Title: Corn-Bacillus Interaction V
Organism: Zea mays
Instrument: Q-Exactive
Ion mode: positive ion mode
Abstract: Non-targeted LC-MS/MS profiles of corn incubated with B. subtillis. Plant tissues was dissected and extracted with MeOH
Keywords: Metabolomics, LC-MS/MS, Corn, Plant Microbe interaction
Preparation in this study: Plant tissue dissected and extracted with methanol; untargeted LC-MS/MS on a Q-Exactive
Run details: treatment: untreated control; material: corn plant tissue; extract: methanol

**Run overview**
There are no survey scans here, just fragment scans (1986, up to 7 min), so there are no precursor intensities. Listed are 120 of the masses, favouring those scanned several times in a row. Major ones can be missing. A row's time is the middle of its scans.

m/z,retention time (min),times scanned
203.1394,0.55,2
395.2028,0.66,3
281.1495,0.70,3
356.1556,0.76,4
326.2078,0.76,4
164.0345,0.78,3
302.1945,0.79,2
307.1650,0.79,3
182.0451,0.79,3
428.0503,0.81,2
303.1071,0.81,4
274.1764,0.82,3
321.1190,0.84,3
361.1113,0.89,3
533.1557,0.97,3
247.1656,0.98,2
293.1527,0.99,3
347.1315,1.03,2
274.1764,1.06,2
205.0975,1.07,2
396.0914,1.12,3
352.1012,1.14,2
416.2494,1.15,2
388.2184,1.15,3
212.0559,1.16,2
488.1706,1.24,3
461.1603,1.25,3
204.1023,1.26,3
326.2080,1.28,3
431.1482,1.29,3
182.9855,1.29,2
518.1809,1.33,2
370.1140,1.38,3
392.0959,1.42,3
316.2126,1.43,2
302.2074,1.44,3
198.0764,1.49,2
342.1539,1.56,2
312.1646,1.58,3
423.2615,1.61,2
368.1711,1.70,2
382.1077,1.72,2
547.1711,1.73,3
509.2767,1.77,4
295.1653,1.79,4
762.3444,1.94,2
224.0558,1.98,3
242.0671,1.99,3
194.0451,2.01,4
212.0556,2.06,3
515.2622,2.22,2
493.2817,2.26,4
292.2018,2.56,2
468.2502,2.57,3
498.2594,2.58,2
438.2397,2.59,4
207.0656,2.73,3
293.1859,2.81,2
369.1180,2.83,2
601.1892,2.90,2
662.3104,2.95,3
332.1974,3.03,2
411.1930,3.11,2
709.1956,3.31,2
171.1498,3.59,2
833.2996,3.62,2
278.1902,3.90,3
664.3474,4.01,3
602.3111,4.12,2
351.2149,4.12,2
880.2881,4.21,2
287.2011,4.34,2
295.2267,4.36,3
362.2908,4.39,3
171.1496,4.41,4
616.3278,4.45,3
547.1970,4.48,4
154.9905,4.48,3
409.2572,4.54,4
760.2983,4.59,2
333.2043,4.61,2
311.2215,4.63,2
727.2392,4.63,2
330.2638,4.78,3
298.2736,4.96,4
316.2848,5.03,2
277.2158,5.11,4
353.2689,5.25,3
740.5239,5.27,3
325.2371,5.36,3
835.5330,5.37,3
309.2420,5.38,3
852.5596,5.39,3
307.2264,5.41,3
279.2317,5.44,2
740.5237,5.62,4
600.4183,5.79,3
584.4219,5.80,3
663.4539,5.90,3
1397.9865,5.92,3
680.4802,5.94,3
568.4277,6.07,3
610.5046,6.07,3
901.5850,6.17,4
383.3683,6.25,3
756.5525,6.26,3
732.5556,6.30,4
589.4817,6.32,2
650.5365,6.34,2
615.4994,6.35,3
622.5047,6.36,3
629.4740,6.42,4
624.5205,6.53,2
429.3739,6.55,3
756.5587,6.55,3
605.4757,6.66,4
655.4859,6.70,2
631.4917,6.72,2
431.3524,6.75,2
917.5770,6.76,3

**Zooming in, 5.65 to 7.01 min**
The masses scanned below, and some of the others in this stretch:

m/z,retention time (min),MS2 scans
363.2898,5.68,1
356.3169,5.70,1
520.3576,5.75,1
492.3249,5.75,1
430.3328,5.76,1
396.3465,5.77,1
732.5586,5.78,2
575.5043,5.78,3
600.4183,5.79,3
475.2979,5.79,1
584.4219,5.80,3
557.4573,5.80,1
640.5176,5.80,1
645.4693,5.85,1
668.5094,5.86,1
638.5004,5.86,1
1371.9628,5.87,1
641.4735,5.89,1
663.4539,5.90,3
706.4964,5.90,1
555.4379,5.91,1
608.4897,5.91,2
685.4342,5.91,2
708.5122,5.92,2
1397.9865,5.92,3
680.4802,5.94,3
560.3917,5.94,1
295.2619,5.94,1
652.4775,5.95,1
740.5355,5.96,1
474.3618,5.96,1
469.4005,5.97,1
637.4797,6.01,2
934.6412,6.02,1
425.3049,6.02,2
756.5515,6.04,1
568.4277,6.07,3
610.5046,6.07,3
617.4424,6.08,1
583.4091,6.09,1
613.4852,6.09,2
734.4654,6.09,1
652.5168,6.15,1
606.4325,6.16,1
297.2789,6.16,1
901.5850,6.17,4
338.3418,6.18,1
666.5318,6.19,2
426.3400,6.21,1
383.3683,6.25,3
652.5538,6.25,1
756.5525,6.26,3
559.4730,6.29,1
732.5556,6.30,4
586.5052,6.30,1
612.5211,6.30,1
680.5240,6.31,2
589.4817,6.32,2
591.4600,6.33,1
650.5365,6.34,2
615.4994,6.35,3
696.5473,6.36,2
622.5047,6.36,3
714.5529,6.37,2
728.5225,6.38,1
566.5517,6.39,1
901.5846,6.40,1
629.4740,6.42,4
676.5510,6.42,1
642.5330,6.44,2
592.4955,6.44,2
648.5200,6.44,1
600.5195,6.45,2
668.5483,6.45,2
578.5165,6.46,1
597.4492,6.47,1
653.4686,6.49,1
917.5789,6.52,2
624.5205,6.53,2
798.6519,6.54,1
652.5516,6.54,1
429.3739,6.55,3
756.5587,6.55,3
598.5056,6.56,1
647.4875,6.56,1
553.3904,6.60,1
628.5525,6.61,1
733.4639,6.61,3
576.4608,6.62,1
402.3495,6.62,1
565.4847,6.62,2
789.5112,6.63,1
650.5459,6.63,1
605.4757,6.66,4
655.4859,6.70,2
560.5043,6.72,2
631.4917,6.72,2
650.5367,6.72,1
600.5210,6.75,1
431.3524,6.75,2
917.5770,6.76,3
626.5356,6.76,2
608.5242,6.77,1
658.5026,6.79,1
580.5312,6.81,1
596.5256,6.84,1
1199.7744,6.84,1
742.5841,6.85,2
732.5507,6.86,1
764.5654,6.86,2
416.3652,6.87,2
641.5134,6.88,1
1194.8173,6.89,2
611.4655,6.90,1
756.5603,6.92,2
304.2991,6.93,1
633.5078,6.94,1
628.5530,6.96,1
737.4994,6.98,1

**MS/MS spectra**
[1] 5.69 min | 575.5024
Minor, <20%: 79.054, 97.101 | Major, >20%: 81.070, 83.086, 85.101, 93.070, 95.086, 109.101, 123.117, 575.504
Candidate ion formulas, none certain: C37H67O4+ 0.78. Under C37H67O4+: assigned product ions: 123.117 C9H15+, 109.101 C8H13+, 97.101 C7H13+, 95.086 C7H11+, 93.070 C7H9+, 85.101 C6H13+, 83.086 C6H11+, 81.070 C6H9+, 79.054 C6H7+. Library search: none.

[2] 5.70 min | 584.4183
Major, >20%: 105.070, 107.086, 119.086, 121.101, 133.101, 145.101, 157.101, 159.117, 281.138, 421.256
Tentative composition C32H58NO8+. This ion alone may not settle the call.
Peak formulas, by exact mass: m/z 105.070 C8H9+ | m/z 107.086 C8H11+ | m/z 119.086 C9H11+ | m/z 121.101 C9H13+ | m/z 133.101 C10H13+ | m/z 145.101 C11H13+ | m/z 157.101 C12H13+ | m/z 159.117 C12H15+ | m/z 281.138 C15H21O5+

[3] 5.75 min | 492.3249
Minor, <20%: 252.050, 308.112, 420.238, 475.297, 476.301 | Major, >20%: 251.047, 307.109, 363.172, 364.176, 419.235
Tentatively bis(2,4-ditert-butylphenyl) hydrogen phosphate, CC(C)(C)c1ccc(OP(=O)(O)Oc2ccc(C(C)(C)C)cc2C(C)(C)C)c(C(C)(C)C)c1 (C28H43O4P, [M+NH4]+). Class: Organic phosphoric acids and derivatives.
Peak formulas, by exact mass: m/z 251.047 C12H12O4P+ | m/z 307.109 C16H20O4P+ | m/z 363.172 C20H28O4P+ | m/z 419.235 C24H36O4P+ (loss of C4H11N) | m/z 475.297 C28H44O4P+ (loss of NH3)
Structure candidates for C28H43O4P [M+NH4]+, most likely first: 0.64 bis(2,4-ditert-butylphenyl) hydrogen phosphate, CC(C)(C)c1ccc(OP(=O)(O)Oc2ccc(C(C)(C)C)cc2C(C)(C)C)c(C(C)(C)C)c1 | 0.04 bis(2,6-ditert-butylphenyl) hydrogen phosphate, CC(C)(C)c1cccc(C(C)(C)C)c1OP(=O)(O)Oc1c(C(C)(C)C)cccc1C(C)(C)C | 0.03 bis(3,5-ditert-butylphenyl) hydrogen phosphate, CC(C)(C)c1cc(OP(=O)(O)Oc2cc(C(C)(C)C)cc(C(C)(C)C)c2)cc(C(C)(C)C)c1 | 0.29 something else

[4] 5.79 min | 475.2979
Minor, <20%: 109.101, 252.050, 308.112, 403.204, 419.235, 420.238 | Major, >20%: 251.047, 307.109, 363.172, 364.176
Comes out with scan 3, and together they fit one molecule, C28H43O4P, as [M+NH4]+ there and [M+H]+ here. So this ion is probably C28H44O4P+.
Peak formulas, by exact mass: m/z 251.047 C12H12O4P+ | m/z 307.109 C16H20O4P+ | m/z 363.172 C20H28O4P+ | m/z 403.204 C23H32O4P+ (loss of C5H12) | m/z 419.235 C24H36O4P+ (loss of C4H8)

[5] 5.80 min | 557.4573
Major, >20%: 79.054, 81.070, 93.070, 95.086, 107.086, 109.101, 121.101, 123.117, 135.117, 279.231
Tentative composition C36H61O4+.
Peak formulas, by exact mass: m/z 79.054 C6H7+ | m/z 81.070 C6H9+ | m/z 93.070 C7H9+ | m/z 95.086 C7H11+ | m/z 107.086 C8H11+ | m/z 109.101 C8H13+ | m/z 121.101 C9H13+ | m/z 123.117 C9H15+ | m/z 135.117 C10H15+ | m/z 279.231 C18H31O2+

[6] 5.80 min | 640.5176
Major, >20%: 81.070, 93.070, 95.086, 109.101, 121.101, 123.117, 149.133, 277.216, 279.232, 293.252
Small ions: 149.133 C11H17+, 123.117 C9H15+, 121.101 C9H13+, 109.101 C8H13+, 95.086 C7H11+, 93.070 C7H9+, 81.070 C6H9+. Candidate ion formulas, none certain: C37H70NO7+ 0.13. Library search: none.

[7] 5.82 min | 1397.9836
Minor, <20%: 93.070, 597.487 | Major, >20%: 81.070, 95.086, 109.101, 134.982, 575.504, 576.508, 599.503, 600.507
Small ions: 109.101 C8H13+, 95.086 C7H11+, 93.070 C7H9+, 81.070 C6H9+. Formula: undetermined. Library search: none.

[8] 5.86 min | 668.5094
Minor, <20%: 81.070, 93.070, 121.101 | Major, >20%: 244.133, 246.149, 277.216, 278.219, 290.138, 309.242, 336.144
Candidate ion formulas, none certain: C38H70NO8+ 0.78. The first would be C38H69NO8 as [M+H]+. Under C38H70NO8+: fragment formulas: 336.144 C17H22NO6+, 309.242 C19H33O3+, 290.138 C16H20NO4+, 277.216 C18H29O2+, 246.149 C15H20NO2+, 244.133 C15H18NO2+, 121.101 C9H13+, 93.070 C7H9+, 81.070 C6H9+. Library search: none.

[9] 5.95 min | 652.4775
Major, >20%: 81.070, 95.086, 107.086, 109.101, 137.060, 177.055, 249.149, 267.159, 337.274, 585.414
Likely formula C37H62O8 ([M+NH4]+, ion C37H66NO8+).
Peak formulas, by exact mass: m/z 81.070 C6H9+ | m/z 95.086 C7H11+ | m/z 107.086 C8H11+ | m/z 109.101 C8H13+ | m/z 137.060 C8H9O2+ | m/z 177.055 C10H9O3+ | m/z 249.149 C15H21O3+ | m/z 267.159 C15H23O4+ | m/z 337.274 C21H37O3+ | m/z 585.414 C36H57O6+

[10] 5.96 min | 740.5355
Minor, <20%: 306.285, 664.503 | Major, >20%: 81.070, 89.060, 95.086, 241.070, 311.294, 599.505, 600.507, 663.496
Small ions: 95.086 C7H11+, 89.060 C4H9O2+, 81.070 C6H9+. Formula: undetermined. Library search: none.

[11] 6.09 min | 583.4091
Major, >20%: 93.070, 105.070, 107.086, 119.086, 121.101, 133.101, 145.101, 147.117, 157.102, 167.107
Small ions: 157.102 C12H13+, 147.117 C11H15+, 145.101 C11H13+, 133.101 C10H13+, 121.101 C9H13+, 119.086 C9H11+, 107.086 C8H11+, 105.070 C8H9+, 93.070 C7H9+. Candidate ion formulas, none certain: C35H55N2O5+ 0.10. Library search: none.

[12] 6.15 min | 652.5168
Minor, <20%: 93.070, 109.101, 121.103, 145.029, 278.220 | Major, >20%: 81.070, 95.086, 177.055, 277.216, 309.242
Small ions: 109.101 C8H13+, 95.086 C7H11+, 93.070 C7H9+, 81.070 C6H9+. Formula: undetermined. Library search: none.

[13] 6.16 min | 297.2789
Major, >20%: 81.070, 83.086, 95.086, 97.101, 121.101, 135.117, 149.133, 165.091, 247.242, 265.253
The ion is C19H37O2+. Class: Fatty Acyls.
Peak formulas, by exact mass: m/z 81.070 C6H9+ | m/z 83.086 C6H11+ | m/z 95.086 C7H11+ | m/z 97.101 C7H13+ | m/z 121.101 C9H13+ | m/z 135.117 C10H15+ | m/z 149.133 C11H17+ | m/z 247.242 C18H31+ | m/z 265.253 C18H33O+ (loss of CH4O)

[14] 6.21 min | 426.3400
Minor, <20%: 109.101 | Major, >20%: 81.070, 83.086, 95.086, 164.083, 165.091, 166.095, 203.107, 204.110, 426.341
Small ions: 109.101 C8H13+, 95.086 C7H11+, 83.086 C6H11+, 81.070 C6H9+. Formula: undetermined. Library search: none.

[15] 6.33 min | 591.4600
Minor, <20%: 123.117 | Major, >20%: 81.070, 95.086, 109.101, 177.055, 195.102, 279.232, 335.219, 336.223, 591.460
Tentative composition C34H64NaO6+.
Peak formulas, by exact mass: m/z 81.070 C6H9+ | m/z 95.086 C7H11+ | m/z 109.101 C8H13+ | m/z 123.117 C9H15+ | m/z 177.055 C10H9O3+ | m/z 195.102 C11H15O3+ | m/z 279.232 C18H31O2+ | m/z 335.219 C18H32NaO4+ | m/z 591.460 precursor

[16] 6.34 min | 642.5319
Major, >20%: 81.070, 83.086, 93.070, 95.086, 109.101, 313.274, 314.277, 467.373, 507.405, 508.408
Tentative composition C37H72NO7+.
Peak formulas, by exact mass: m/z 81.070 C6H9+ | m/z 83.086 C6H11+ | m/z 93.070 C7H9+ | m/z 95.086 C7H11+ | m/z 109.101 C8H13+ | m/z 313.274 C19H37O3+ | m/z 467.373 C28H51O5+

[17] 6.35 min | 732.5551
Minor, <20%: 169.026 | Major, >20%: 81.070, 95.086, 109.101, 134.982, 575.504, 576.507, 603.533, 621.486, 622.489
Tentative composition C40H79NO8P+.
Peak formulas, by exact mass: m/z 81.070 C6H9+ | m/z 95.086 C7H11+ | m/z 109.101 C8H13+ | m/z 169.026 C4H10O5P+ | m/z 575.504 C37H67O4+ | m/z 603.533 C39H71O4+ | m/z 621.486 C34H70O7P+

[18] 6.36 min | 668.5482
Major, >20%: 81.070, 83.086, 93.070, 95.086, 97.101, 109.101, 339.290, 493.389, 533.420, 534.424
Tentative composition C39H74NO7+.
Peak formulas, by exact mass: m/z 81.070 C6H9+ | m/z 83.086 C6H11+ | m/z 93.070 C7H9+ | m/z 95.086 C7H11+ | m/z 97.101 C7H13+ | m/z 109.101 C8H13+ | m/z 339.290 C21H39O3+ | m/z 493.389 C30H53O5+

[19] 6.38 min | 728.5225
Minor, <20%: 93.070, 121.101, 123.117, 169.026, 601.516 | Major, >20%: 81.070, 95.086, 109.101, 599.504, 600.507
Tentative composition C40H75NO8P+.
Peak formulas, by exact mass: m/z 81.070 C6H9+ | m/z 93.070 C7H9+ | m/z 95.086 C7H11+ | m/z 109.101 C8H13+ | m/z 121.101 C9H13+ | m/z 123.117 C9H15+ | m/z 169.026 C4H10O5P+ | m/z 599.504 C39H67O4+ | m/z 601.516 C39H69O4+

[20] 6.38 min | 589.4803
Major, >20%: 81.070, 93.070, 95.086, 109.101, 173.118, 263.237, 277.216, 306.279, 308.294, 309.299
Small ions: 173.118 C9H17O3+, 109.101 C8H13+, 95.086 C7H11+, 93.070 C7H9+, 81.070 C6H9+. Candidate ion formulas, none certain: C32H65N2O7+ 0.25. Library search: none.

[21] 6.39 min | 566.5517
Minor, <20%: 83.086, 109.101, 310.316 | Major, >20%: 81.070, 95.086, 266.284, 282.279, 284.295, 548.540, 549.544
Tentatively the lipid Cer 36:1;O2 (C36H71NO3, [M+H]+).
Peak formulas, by exact mass: m/z 81.070 C6H9+ | m/z 83.086 C6H11+ | m/z 95.086 C7H11+ | m/z 109.101 C8H13+ | m/z 266.284 C18H36N+ | m/z 282.279 C18H36NO+ | m/z 284.295 C18H38NO+ | m/z 548.540 C36H70NO2+ (loss of H2O)

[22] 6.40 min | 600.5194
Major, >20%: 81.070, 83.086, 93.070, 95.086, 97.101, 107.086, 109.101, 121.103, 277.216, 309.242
Likely formula C35H66O6 ([M+NH4]+, ion C35H70NO6+).
Peak formulas, by exact mass: m/z 81.070 C6H9+ | m/z 83.086 C6H11+ | m/z 93.070 C7H9+ | m/z 95.086 C7H11+ | m/z 97.101 C7H13+ | m/z 107.086 C8H11+ | m/z 109.101 C8H13+ | m/z 277.216 C18H29O2+ | m/z 309.242 C19H33O3+

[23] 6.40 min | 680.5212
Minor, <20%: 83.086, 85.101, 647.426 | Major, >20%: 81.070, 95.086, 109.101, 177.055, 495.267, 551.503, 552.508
[M+NH4]+ of C36H71O8P; a weak lead is CCCCCCCCCCCCCCCC(=O)OCC(COP(=O)(O)OC)OC(=O)CCCCCCCCCCCCCCC or something close to it.
Peak formulas, by exact mass: m/z 81.070 C6H9+ | m/z 83.086 C6H11+ | m/z 85.101 C6H13+ | m/z 95.086 C7H11+ | m/z 109.101 C8H13+ | m/z 177.055 C10H9O3+ | m/z 551.503 C35H67O4+

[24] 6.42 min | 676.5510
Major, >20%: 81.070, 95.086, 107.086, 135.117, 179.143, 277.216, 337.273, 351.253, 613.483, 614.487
Tentative composition C41H74NO6+.
Peak formulas, by exact mass: m/z 81.070 C6H9+ | m/z 95.086 C7H11+ | m/z 107.086 C8H11+ | m/z 135.117 C10H15+ | m/z 179.143 C12H19O+ | m/z 277.216 C18H29O2+ | m/z 337.273 C21H37O3+ | m/z 351.253 C21H35O4+ | m/z 613.483 C39H65O5+

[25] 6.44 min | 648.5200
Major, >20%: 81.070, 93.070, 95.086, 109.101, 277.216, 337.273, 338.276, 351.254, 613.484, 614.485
Tentative composition C39H70NO6+.
Peak formulas, by exact mass: m/z 81.070 C6H9+ | m/z 93.070 C7H9+ | m/z 95.086 C7H11+ | m/z 109.101 C8H13+ | m/z 277.216 C18H29O2+ | m/z 337.273 C21H37O3+ | m/z 351.254 C21H35O4+ | m/z 613.484 C39H65O5+ (loss of H2O + NH3)

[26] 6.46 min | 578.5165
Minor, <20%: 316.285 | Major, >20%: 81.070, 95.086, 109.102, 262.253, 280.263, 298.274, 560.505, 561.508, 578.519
Likely formula C36H67NO4 ([M+H]+, ion C36H68NO4+).
Peak formulas, by exact mass: m/z 81.070 C6H9+ | m/z 95.086 C7H11+ | m/z 262.253 C18H32N+ | m/z 280.263 C18H34NO+ | m/z 298.274 C18H36NO2+ | m/z 316.285 C18H38NO3+ | m/z 560.505 C36H66NO3+ (loss of H2O) | m/z 578.519 precursor

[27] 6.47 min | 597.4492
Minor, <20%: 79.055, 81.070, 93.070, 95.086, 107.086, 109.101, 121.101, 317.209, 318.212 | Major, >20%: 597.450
Tentative composition C36H62NaO5+.
Peak formulas, by exact mass: m/z 79.055 C6H7+ | m/z 81.070 C6H9+ | m/z 93.070 C7H9+ | m/z 95.086 C7H11+ | m/z 107.086 C8H11+ | m/z 109.101 C8H13+ | m/z 121.101 C9H13+ | m/z 317.209 C18H30NaO3+ | m/z 597.450 precursor
Structure candidates for C36H62O5 [M+Na]+, most likely first: 0.27 CCCCCC=CCC=CCCCCCCCC(=O)OOOC(=O)CCCCCCCC=CCC=CCCCCC | 0.73 something else

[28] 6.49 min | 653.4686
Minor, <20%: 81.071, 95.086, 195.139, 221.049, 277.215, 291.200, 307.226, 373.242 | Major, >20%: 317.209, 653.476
Small ions: 95.086 C7H11+. Formula: undetermined. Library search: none.

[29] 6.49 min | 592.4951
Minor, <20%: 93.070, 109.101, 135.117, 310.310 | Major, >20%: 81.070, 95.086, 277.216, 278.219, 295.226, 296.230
Likely formula C36H62O5 ([M+NH4]+, ion C36H66NO5+).
Peak formulas, by exact mass: m/z 81.070 C6H9+ | m/z 93.070 C7H9+ | m/z 95.086 C7H11+ | m/z 109.101 C8H13+ | m/z 135.117 C10H15+ | m/z 277.216 C18H29O2+ | m/z 295.226 C18H31O3+ | m/z 310.310 C20H40NO+

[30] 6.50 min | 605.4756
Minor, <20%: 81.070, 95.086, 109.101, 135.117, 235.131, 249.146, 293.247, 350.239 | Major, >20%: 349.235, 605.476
Likely formula C35H66O6 ([M+Na]+, ion C35H66NaO6+).
Peak formulas, by exact mass: m/z 81.070 C6H9+ | m/z 95.086 C7H11+ | m/z 109.101 C8H13+ | m/z 235.131 C12H20NaO3+ | m/z 249.146 C13H22NaO3+ | m/z 349.235 C19H34NaO4+ | m/z 605.476 precursor

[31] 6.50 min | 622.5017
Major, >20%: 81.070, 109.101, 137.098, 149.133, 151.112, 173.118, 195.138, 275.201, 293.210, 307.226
Tentative composition C37H68NO6+.
Peak formulas, by exact mass: m/z 81.070 C6H9+ | m/z 109.101 C8H13+ | m/z 149.133 C11H17+ | m/z 151.112 C10H15O+ | m/z 173.118 C9H17O3+ | m/z 195.138 C12H19O2+ | m/z 275.201 C18H27O2+ | m/z 293.210 C18H29O3+ | m/z 307.226 C19H31O3+

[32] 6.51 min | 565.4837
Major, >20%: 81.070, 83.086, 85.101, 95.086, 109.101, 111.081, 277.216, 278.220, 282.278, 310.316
Candidate ion formulas, none certain: C35H65O5+ 0.67. Under C35H65O5+: assigned ions: 277.216 C18H29O2+, 111.081 C7H11O+, 109.101 C8H13+, 95.086 C7H11+, 85.101 C6H13+, 83.086 C6H11+, 81.070 C6H9+. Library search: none.

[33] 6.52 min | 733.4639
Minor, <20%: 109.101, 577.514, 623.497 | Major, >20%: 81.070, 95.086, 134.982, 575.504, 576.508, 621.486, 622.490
Small ions: 109.101 C8H13+, 95.086 C7H11+, 81.070 C6H9+. Formula: undetermined. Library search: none.

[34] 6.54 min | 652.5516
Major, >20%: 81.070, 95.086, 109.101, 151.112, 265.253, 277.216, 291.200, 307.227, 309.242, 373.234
Likely formula C39H70O6 ([M+NH4]+, ion C39H74NO6+).
Peak formulas, by exact mass: m/z 81.070 C6H9+ | m/z 95.086 C7H11+ | m/z 109.101 C8H13+ | m/z 151.112 C10H15O+ | m/z 265.253 C18H33O+ | m/z 277.216 C18H29O2+ | m/z 307.227 C19H31O3+ | m/z 309.242 C19H33O3+

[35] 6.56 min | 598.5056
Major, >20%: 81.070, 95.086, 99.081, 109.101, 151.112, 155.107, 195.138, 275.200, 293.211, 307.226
Candidate ion formulas, none certain: C35H68NO6+ 0.84. The first would be C35H64O6 as [M+NH4]+. Under C35H68NO6+: assigned product ions: 307.226 C19H31O3+, 293.211 C18H29O3+, 275.200 C18H27O2+, 195.138 C12H19O2+, 155.107 C9H15O2+, 151.112 C10H15O+, 109.101 C8H13+, 99.081 C6H11O+, 95.086 C7H11+, 81.070 C6H9+. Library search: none.

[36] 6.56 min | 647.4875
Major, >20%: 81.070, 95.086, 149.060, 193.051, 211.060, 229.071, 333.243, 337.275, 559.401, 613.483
Tentative composition C39H67O7+. Class: Fatty Acyls.
Peak formulas, by exact mass: m/z 81.070 C6H9+ | m/z 95.086 C7H11+ | m/z 149.060 C9H9O2+ | m/z 193.051 C10H9O4+ | m/z 211.060 C10H11O5+ | m/z 229.071 C10H13O6+ | m/z 333.243 C21H33O3+ | m/z 337.275 C21H37O3+ | m/z 559.401 C34H55O6+ (loss of C5H12O)
Structure candidates, most likely first: 0.21 CCCCCCCCCCCCC(O)C1CCC(C(CC(O)CCCCCCCCCC(=O)CCC2=CC(C)OC2=O)OC(C)=O)O1 as [M+H-H2O]+ | 0.14 CCCCCCCCCCCCC(OCOC)C1CCC(C(O)CC=CC#CCC(O)CCCCCCCC2=CC(C)OC2=O)O1 as [M+H]+ | 0.65 something else

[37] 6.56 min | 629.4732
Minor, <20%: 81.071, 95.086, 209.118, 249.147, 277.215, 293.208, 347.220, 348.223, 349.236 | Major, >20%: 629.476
Tentative composition C37H66NaO6+.
Peak formulas, by exact mass: m/z 81.071 C6H9+ | m/z 95.086 C7H11+ | m/z 209.118 C12H17O3+ | m/z 249.147 C13H22NaO3+ | m/z 293.208 C16H30NaO3+ | m/z 347.220 C19H32NaO4+ | m/z 349.236 C19H34NaO4+ | m/z 629.476 precursor

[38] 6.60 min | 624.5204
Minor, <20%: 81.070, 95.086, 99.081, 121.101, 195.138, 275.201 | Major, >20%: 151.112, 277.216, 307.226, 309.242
Tentative composition C37H70NO6+.
Peak formulas, by exact mass: m/z 81.070 C6H9+ | m/z 95.086 C7H11+ | m/z 99.081 C6H11O+ | m/z 121.101 C9H13+ | m/z 151.112 C10H15O+ | m/z 195.138 C12H19O2+ | m/z 275.201 C18H27O2+ | m/z 277.216 C18H29O2+ | m/z 307.226 C19H31O3+ | m/z 309.242 C19H33O3+
Structure candidates for C37H66O6 [M+NH4]+, most likely first: 0.10 CCCCCCCCC=CCCCCCCCC(=O)OC(C=CC(O)CCCCC)C(=O)CCCCCCCC(=O)OC (in silico) | 0.90 something else

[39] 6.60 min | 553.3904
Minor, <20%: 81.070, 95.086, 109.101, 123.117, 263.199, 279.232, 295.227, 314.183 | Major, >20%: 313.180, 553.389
Tentative composition C30H58NaO5S+. A better scan would help confirm this.
Peak formulas, by exact mass: m/z 81.070 C6H9+ | m/z 95.086 C7H11+ | m/z 109.101 C8H13+ | m/z 263.199 C15H28NaO2+ | m/z 279.232 C18H31O2+ | m/z 295.227 C18H31O3+ | m/z 313.180 C15H30NaO3S+ | m/z 553.389 precursor
Structure candidates for C30H58O5S [M+Na]+, most likely first: 0.24 Didodecyl 3,3'-sulphinylbispropionate, CCCCCCCCCCCCOC(=O)CC[S+]([O-])CCC(=O)OCCCCCCCCCCCC | 0.76 something else

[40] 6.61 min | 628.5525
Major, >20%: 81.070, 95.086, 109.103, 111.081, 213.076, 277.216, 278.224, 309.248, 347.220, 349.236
Tentative composition C37H74NO6+.
Peak formulas, by exact mass: m/z 81.070 C6H9+ | m/z 95.086 C7H11+ | m/z 111.081 C7H11O+ | m/z 213.076 C10H13O5+ | m/z 277.216 C18H29O2+ | m/z 278.224 C18H30O2+•

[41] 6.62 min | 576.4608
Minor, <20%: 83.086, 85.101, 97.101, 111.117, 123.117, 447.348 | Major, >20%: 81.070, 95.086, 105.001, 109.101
Small ions: 123.117 C9H15+, 111.117 C8H15+, 109.101 C8H13+, 97.101 C7H13+, 95.086 C7H11+, 85.101 C6H13+, 83.086 C6H11+, 81.070 C6H9+. Formula: undetermined. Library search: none.

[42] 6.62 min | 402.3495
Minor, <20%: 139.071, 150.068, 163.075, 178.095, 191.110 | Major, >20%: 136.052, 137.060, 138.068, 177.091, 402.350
Candidate ion formulas, none certain: C23H49NO2P+ 0.10. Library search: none.

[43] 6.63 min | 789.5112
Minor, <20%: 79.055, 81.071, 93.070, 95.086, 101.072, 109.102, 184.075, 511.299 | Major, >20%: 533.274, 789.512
Small ions: 95.086 C7H11+, 93.070 C7H9+, 81.071 C6H9+, 79.055 C6H7+. Formula: undetermined. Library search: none.

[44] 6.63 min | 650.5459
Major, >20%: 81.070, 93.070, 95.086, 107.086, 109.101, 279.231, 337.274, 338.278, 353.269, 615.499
Small ions: 109.101 C8H13+, 107.086 C8H11+, 95.086 C7H11+, 93.070 C7H9+, 81.070 C6H9+. Formula: undetermined. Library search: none.

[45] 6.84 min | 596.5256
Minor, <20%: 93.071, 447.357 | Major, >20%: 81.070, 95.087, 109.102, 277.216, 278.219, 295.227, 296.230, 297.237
Small ions: 95.087 C7H11+, 81.070 C6H9+. Formula: undetermined. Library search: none.

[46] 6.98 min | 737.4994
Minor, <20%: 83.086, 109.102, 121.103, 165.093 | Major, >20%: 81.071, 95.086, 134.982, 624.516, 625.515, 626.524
Small ions: 95.086 C7H11+, 83.086 C6H11+. Formula: undetermined. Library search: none.

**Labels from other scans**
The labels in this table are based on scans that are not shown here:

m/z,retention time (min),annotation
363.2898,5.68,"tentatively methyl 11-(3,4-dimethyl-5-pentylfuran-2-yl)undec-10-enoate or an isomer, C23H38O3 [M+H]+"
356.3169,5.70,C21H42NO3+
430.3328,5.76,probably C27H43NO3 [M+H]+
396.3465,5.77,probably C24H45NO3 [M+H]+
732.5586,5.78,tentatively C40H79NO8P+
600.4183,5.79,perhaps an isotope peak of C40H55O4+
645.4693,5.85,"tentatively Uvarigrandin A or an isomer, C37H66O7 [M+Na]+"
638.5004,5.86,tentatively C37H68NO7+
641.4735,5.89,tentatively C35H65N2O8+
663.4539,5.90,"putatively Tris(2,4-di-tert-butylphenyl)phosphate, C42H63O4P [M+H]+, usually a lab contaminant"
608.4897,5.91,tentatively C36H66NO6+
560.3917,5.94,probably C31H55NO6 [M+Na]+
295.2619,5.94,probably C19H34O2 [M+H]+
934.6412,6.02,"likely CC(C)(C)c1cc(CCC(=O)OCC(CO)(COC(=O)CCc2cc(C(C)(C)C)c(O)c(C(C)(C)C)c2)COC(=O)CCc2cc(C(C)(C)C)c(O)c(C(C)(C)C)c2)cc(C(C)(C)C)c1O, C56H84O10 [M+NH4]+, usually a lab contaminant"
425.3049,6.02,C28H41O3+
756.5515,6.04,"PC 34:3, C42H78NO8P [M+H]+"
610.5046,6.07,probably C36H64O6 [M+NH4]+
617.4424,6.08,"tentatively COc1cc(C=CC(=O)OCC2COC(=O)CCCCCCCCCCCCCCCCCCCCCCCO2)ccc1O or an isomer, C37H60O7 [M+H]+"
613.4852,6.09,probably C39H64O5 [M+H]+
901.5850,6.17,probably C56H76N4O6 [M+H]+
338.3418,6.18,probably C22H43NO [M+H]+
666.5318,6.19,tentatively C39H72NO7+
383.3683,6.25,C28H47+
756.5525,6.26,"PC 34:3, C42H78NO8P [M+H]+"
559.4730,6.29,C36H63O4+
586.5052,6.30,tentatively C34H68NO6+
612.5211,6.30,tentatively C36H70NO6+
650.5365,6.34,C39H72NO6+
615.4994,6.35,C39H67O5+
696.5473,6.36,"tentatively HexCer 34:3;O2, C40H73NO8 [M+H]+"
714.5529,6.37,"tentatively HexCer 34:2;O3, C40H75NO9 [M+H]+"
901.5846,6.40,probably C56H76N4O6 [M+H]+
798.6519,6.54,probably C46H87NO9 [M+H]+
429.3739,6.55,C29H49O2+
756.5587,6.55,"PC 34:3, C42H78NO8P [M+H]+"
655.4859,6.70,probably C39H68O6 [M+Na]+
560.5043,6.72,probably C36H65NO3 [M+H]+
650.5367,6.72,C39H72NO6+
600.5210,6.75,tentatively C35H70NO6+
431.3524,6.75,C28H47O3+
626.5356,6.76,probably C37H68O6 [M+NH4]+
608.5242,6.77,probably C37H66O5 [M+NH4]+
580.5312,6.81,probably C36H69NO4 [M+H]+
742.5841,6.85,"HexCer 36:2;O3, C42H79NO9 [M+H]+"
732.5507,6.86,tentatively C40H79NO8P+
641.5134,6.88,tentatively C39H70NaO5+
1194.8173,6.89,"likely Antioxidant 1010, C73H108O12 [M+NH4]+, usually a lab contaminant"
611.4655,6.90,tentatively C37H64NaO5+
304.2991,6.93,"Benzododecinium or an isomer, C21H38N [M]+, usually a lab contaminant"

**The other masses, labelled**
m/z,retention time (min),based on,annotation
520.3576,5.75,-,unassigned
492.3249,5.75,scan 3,"tentatively bis(2,4-ditert-butylphenyl) hydrogen phosphate, C28H43O4P [M+NH4]+, usually a lab contaminant"
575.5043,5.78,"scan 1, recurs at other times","unassigned (perhaps background, or a peak's tail)"
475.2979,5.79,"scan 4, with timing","probably [M+H]+ of the molecule that gives 492.3249 (C28H43O4P), usually a lab contaminant"
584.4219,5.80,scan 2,tentatively C32H58NO8+
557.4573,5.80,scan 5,tentatively C36H61O4+
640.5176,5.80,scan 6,unassigned
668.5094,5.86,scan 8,unassigned
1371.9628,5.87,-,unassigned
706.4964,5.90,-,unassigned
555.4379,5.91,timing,probably [M+NH4]+ of the molecule that gives 560.3917 (C31H55NO6)
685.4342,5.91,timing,"probably [M+Na]+ of the molecule that gives 663.4539 (putatively Tris(2,4-di-tert-butylphenyl)phosphate), usually a lab contaminant"
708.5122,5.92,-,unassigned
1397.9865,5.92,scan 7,unassigned
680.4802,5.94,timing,"probably [M+NH4]+ of the molecule that gives 663.4539 (putatively Tris(2,4-di-tert-butylphenyl)phosphate), usually a lab contaminant"
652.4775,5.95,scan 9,probably C37H62O8 [M+NH4]+
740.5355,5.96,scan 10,unassigned
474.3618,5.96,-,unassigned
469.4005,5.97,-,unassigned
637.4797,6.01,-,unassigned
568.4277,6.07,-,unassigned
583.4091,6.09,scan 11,unassigned
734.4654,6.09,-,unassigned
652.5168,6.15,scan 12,unassigned
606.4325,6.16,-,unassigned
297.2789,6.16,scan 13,C19H37O2+
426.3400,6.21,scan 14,unassigned
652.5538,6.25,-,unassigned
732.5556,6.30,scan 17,tentatively C40H79NO8P+
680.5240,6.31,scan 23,"tentatively CCCCCCCCCCCCCCCC(=O)OCC(COP(=O)(O)OC)OC(=O)CCCCCCCCCCCCCCC or an isomer, C36H71O8P [M+NH4]+"
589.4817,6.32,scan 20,unassigned
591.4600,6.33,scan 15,tentatively C34H64NaO6+
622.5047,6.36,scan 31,tentatively C37H68NO6+
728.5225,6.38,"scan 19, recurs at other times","tentatively C40H75NO8P+ (perhaps background, or a peak's tail)"
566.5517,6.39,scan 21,"tentatively Cer 36:1;O2, C36H71NO3 [M+H]+"
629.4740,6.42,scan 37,tentatively C37H66NaO6+
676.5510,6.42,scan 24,tentatively C41H74NO6+
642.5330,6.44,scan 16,tentatively C37H72NO7+
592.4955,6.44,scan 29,probably C36H62O5 [M+NH4]+
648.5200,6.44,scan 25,tentatively C39H70NO6+
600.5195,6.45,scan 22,probably C35H66O6 [M+NH4]+
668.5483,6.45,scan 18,tentatively C39H74NO7+
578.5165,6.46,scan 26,probably C36H67NO4 [M+H]+
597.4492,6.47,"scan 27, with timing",probably [M+Na]+ of the molecule that gives 592.4955 (C36H62O5)
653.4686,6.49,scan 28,unassigned
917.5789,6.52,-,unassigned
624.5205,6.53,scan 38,tentatively C37H70NO6+
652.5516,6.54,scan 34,probably C39H70O6 [M+NH4]+
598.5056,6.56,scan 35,unassigned
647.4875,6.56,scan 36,tentatively C39H67O7+
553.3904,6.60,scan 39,tentatively C30H58NaO5S+
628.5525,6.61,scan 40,tentatively C37H74NO6+
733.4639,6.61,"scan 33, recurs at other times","unassigned (perhaps background, or a peak's tail)"
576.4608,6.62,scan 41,unassigned
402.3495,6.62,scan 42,unassigned
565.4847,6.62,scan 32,unassigned
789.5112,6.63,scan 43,unassigned
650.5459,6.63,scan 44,unassigned
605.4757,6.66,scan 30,probably C35H66O6 [M+Na]+
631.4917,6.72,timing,probably [M+Na]+ of the molecule that gives 626.5356 (C37H68O6)
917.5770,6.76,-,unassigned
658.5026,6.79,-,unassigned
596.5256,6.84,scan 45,unassigned
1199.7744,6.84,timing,"probably [M+Na]+ of the molecule that gives 1194.8173 (likely Antioxidant 1010), usually a lab contaminant"
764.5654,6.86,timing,probably [M+Na]+ of the molecule that gives 742.5841 (HexCer 36:2;O3)
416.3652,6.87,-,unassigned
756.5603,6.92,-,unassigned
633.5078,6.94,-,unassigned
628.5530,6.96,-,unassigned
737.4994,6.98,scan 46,unassigned

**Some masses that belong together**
- At 5.75 min, 2 masses probably come from one molecule, tentatively bis(2,4-ditert-butylphenyl) hydrogen phosphate (C28H43O4P), usually a lab contaminant: 492.3249 [M+NH4]+ and 475.2979 [M+H]+.
- At 5.90 min, 3 masses probably come from one molecule, putatively Tris(2,4-di-tert-butylphenyl)phosphate (C42H63O4P), usually a lab contaminant: 663.4539 [M+H]+, 685.4342 [M+Na]+ and 680.4802 [M+NH4]+.
- At 5.94 min, 2 masses probably come from one molecule, C31H55NO6: 560.3917 [M+Na]+ and 555.4379 [M+NH4]+.
- At 6.44 min, 2 masses probably come from one molecule, C36H62O5: 592.4955 [M+NH4]+ and 597.4492 [M+Na]+.
- At 6.76 min, 2 masses probably come from one molecule, C37H68O6: 626.5356 [M+NH4]+ and 631.4917 [M+Na]+.
- At 6.85 min, 2 masses probably come from one molecule, HexCer 36:2;O3 (C42H79NO9): 742.5841 [M+H]+ and 764.5654 [M+Na]+.
- At 6.89 min, 2 masses probably come from one molecule, likely Antioxidant 1010 (C73H108O12), usually a lab contaminant: 1194.8173 [M+NH4]+ and 1199.7744 [M+Na]+.